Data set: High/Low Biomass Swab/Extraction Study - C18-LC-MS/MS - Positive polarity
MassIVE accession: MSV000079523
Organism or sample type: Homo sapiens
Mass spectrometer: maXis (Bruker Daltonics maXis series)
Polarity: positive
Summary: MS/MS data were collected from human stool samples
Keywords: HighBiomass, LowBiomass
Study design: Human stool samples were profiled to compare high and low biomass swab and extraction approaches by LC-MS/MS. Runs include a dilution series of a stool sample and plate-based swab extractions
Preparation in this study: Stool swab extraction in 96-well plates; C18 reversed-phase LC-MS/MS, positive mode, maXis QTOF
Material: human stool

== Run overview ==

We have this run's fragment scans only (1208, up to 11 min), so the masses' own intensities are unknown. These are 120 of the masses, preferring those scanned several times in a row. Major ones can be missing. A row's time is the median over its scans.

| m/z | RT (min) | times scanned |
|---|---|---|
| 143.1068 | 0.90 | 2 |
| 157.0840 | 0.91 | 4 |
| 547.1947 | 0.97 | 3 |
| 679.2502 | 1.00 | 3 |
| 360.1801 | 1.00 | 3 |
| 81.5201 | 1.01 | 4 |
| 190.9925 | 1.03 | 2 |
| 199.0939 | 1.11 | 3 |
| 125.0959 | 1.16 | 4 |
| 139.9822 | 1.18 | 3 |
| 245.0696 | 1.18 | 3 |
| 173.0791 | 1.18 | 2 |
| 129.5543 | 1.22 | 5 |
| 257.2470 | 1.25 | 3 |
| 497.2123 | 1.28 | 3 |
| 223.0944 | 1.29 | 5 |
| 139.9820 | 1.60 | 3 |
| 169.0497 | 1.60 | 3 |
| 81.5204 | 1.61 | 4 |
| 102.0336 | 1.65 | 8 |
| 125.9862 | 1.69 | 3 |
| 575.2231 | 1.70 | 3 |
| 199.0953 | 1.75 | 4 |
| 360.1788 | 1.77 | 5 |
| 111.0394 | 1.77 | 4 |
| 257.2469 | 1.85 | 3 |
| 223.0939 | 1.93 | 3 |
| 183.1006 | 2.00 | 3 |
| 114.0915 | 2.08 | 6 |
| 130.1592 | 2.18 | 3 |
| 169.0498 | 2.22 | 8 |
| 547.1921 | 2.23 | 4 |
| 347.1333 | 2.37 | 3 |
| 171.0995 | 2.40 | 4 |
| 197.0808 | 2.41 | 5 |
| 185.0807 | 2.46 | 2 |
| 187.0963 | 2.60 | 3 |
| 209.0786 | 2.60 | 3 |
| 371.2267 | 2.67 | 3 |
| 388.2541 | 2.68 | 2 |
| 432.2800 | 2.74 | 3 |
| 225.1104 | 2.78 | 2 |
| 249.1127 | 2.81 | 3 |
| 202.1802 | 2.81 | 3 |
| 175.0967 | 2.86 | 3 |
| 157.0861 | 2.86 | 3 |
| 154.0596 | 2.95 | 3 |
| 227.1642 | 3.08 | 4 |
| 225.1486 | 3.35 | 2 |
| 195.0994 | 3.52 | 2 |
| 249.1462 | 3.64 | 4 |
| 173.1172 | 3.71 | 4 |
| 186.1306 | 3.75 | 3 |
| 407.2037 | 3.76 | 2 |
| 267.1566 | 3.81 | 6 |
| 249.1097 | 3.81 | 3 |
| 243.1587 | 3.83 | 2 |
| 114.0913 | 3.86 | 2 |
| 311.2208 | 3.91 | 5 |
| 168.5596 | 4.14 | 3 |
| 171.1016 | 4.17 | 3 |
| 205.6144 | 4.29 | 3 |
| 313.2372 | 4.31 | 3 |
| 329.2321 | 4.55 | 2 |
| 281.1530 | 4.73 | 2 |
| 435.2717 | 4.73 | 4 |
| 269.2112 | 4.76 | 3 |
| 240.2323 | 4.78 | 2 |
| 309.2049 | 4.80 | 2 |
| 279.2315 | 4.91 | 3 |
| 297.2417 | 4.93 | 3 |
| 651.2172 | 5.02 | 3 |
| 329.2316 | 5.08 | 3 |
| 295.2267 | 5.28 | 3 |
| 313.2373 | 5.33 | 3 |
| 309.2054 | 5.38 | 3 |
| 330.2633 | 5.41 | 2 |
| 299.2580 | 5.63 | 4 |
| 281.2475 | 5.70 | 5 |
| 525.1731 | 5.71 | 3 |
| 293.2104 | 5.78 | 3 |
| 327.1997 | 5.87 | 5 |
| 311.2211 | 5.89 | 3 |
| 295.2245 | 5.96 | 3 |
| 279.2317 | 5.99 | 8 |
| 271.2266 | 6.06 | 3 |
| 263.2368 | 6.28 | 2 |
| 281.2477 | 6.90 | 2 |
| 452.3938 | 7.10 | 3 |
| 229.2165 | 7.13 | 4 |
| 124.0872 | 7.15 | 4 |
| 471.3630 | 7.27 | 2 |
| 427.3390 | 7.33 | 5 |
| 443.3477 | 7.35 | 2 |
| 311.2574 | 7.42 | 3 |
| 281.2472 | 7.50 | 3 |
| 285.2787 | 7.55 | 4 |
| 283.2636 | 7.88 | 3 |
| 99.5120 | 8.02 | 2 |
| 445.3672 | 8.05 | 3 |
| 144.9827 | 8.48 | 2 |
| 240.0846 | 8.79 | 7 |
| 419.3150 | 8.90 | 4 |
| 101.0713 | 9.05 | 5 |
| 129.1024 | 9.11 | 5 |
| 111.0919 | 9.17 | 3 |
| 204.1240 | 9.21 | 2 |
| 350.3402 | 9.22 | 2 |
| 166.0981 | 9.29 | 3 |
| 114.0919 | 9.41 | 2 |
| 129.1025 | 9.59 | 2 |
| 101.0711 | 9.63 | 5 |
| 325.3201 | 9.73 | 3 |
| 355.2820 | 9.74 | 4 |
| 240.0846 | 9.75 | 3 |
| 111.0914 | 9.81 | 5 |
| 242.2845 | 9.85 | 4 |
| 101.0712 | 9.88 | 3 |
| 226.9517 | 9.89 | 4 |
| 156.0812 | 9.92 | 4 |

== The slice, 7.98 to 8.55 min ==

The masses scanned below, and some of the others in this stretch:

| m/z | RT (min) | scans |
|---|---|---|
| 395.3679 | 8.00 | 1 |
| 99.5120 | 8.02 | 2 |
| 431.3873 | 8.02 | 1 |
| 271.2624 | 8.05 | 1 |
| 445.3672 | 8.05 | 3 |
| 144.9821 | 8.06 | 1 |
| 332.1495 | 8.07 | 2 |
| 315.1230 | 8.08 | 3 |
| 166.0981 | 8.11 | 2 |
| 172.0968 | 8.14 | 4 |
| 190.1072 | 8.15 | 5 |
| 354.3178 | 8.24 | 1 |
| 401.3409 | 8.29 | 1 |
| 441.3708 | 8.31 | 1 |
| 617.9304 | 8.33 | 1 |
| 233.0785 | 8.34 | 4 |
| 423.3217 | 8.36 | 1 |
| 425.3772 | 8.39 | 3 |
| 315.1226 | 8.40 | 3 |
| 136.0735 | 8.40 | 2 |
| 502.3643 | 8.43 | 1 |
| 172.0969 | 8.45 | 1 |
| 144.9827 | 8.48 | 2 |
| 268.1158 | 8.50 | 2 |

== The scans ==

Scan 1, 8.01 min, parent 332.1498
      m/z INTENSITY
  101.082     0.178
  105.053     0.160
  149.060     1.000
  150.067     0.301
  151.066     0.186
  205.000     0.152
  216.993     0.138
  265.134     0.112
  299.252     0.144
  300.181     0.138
Ion formula probably C18H22NO5+.
Candidates for C18H18O5 [M+NH4]+, with the chance of each: Diethylene glycol dibenzoate, O=C(OCCOCCOC(=O)c1ccccc1)c1ccccc1: 0.14; something else: 0.86
Peak assignments: 149.060 C9H9O2+ loss of C9H13NO3

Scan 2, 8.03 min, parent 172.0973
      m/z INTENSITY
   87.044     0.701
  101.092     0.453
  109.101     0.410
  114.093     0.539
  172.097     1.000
Ion formula probably C8H14NO3+.

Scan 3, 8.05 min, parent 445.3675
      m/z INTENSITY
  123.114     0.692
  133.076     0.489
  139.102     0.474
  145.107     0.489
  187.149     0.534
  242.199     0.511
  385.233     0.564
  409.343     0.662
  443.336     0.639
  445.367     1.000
Ion formula probably C29H49O3+. Much of the strong signal is not assigned to this ion.

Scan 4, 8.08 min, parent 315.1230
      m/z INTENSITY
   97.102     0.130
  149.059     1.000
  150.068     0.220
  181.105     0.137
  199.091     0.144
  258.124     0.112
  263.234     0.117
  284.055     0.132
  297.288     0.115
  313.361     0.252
Ion formula probably C18H19O5+.
Candidates for C18H18O5 [M+H]+, with the chance of each: Diethylene glycol dibenzoate, O=C(OCCOCCOC(=O)c1ccccc1)c1ccccc1: 0.43; something else: 0.57
Peak assignments: 149.059 C9H9O2+ loss of C9H10O3; 97.102 C7H13+

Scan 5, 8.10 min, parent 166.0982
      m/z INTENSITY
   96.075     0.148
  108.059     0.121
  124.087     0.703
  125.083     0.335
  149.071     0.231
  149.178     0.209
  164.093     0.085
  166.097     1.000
C8H12N3O+; most likely C8H11N3O as [M+H]+. No structure assigned. A better scan would help confirm this.
Peak assignments: 166.097 precursor; 149.071 C8H9N2O+ loss of NH3; 124.087 C6H10N3+ loss of C2H2O

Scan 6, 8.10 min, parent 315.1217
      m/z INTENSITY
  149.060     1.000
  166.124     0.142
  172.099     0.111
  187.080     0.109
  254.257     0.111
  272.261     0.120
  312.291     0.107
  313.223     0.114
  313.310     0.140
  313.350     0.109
Ion formula probably C18H19O5+. A better scan would help confirm this. Much of the strong signal is not assigned to this ion.

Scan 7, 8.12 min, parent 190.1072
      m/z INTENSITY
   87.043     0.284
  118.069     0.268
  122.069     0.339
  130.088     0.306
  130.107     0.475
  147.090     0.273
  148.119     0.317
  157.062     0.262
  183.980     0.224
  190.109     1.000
The ion is C8H16NO4+. A better scan would help confirm this.

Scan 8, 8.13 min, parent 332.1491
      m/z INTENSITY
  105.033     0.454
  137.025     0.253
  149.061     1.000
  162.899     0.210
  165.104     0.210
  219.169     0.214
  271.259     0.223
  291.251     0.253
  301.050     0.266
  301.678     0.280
Ion formula probably C18H22NO5+.

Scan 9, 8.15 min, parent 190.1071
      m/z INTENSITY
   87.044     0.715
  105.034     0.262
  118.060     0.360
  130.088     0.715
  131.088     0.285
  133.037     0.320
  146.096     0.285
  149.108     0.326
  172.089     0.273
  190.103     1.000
By mass alone: 130.088 C6H12NO2+, 87.044 C4H7O2+. Formula: undetermined. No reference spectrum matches.

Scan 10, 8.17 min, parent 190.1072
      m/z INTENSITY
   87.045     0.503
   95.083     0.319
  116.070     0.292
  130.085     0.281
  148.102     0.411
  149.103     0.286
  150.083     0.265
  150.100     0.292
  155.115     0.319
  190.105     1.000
Neutral losses: C2H4O2 to 130.085. By mass alone: 116.070 C5H10NO2+, 87.045 C4H7O2+. Formula: undetermined. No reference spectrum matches.

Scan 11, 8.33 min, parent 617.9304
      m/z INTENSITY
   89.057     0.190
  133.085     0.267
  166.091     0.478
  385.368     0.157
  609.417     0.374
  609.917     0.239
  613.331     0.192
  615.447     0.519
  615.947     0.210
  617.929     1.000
Formula: undetermined. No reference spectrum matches.

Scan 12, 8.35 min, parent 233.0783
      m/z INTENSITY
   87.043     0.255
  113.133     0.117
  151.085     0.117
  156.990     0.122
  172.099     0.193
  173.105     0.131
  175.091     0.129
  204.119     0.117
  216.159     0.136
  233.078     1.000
By mass alone: 87.043 C4H7O2+. Formula: undetermined. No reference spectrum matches.

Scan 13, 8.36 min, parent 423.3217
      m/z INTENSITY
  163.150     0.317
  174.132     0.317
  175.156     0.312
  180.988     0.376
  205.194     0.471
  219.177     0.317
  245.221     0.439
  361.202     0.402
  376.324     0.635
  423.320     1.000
Ion formula probably C27H44NaO2+. This ion alone may not settle the call. Much of the strong signal is not assigned to this ion.

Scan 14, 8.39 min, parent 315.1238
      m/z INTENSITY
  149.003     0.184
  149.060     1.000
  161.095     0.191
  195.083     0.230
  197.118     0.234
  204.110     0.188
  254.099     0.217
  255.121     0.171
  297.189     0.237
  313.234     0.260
Ion formula probably C18H19O5+. A better scan would help confirm this. Much of the strong signal is not assigned to this ion.

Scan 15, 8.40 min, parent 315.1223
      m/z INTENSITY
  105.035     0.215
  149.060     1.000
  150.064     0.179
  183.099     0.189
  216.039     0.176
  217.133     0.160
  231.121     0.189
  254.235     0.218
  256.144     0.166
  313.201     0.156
Ion formula probably C18H19O5+. A better scan would help confirm this. Much of the strong signal is not assigned to this ion.

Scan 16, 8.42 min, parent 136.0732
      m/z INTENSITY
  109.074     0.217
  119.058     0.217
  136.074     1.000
Ion formula probably C6H11NNaO+. A better scan would help confirm this.

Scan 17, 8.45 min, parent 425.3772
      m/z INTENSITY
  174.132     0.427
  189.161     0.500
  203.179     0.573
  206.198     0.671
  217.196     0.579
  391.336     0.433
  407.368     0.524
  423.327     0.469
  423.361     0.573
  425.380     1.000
Ion formula probably C30H49O+. Much of the strong signal is not assigned to this ion.

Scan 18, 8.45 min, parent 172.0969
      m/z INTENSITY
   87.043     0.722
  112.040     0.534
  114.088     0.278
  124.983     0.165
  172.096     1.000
C8H14NO3+; most likely C8H13NO3 as [M+H]+. No structure assigned.
Peak assignments: 172.096 precursor; 112.040 C5H6NO2+ loss of C3H8O; 87.043 C4H7O2+ loss of C4H7NO

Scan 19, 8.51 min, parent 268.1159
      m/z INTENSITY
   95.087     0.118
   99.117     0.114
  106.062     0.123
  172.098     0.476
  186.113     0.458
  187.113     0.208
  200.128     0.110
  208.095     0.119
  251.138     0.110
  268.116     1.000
Neutral losses: C2H4O2 to 208.095, C6H10O5 to 106.062. By mass alone: 99.117 C7H15+. Candidate ion formulas, none certain: C13H18NO5+ 0.13. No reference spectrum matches.

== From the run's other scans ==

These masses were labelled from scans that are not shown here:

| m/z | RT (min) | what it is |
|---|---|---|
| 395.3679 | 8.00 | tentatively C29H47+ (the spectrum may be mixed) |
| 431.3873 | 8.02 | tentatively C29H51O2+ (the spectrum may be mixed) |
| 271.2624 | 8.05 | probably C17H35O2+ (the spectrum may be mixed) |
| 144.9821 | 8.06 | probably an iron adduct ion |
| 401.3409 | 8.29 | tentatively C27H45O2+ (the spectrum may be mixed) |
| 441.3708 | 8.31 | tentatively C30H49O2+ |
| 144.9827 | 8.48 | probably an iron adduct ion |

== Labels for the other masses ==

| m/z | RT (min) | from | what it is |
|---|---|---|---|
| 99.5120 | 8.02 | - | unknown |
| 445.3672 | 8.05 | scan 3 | tentatively C29H49O3+ (the spectrum may be mixed) |
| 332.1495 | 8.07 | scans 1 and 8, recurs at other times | tentatively C18H22NO5+ (perhaps background, or a peak's tail) |
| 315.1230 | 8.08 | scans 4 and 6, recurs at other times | tentatively C18H19O5+ (perhaps background, or a peak's tail) |
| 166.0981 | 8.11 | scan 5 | probably C8H11N3O [M+H]+ |
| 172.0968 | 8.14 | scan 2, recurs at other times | tentatively C8H14NO3+ (perhaps background, or a peak's tail) |
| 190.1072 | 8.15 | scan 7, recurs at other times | probably C8H16NO4+ (perhaps background, or a peak's tail) |
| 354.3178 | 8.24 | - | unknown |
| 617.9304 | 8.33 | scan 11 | unknown |
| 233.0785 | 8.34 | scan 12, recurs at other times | unknown (perhaps background, or a peak's tail) |
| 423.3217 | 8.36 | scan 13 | tentatively C27H44NaO2+ (the spectrum may be mixed) |
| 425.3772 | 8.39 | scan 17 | tentatively C30H49O+ (the spectrum may be mixed) |
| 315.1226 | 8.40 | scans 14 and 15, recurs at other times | tentatively C18H19O5+ (the spectrum may be mixed) (perhaps background, or a peak's tail) |
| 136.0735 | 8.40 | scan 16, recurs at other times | tentatively C6H11NNaO+ (perhaps background, or a peak's tail) |
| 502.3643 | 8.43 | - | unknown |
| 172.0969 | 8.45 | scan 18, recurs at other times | probably C8H13NO3 [M+H]+ (perhaps background, or a peak's tail) |
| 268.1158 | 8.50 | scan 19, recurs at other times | unknown (perhaps background, or a peak's tail) |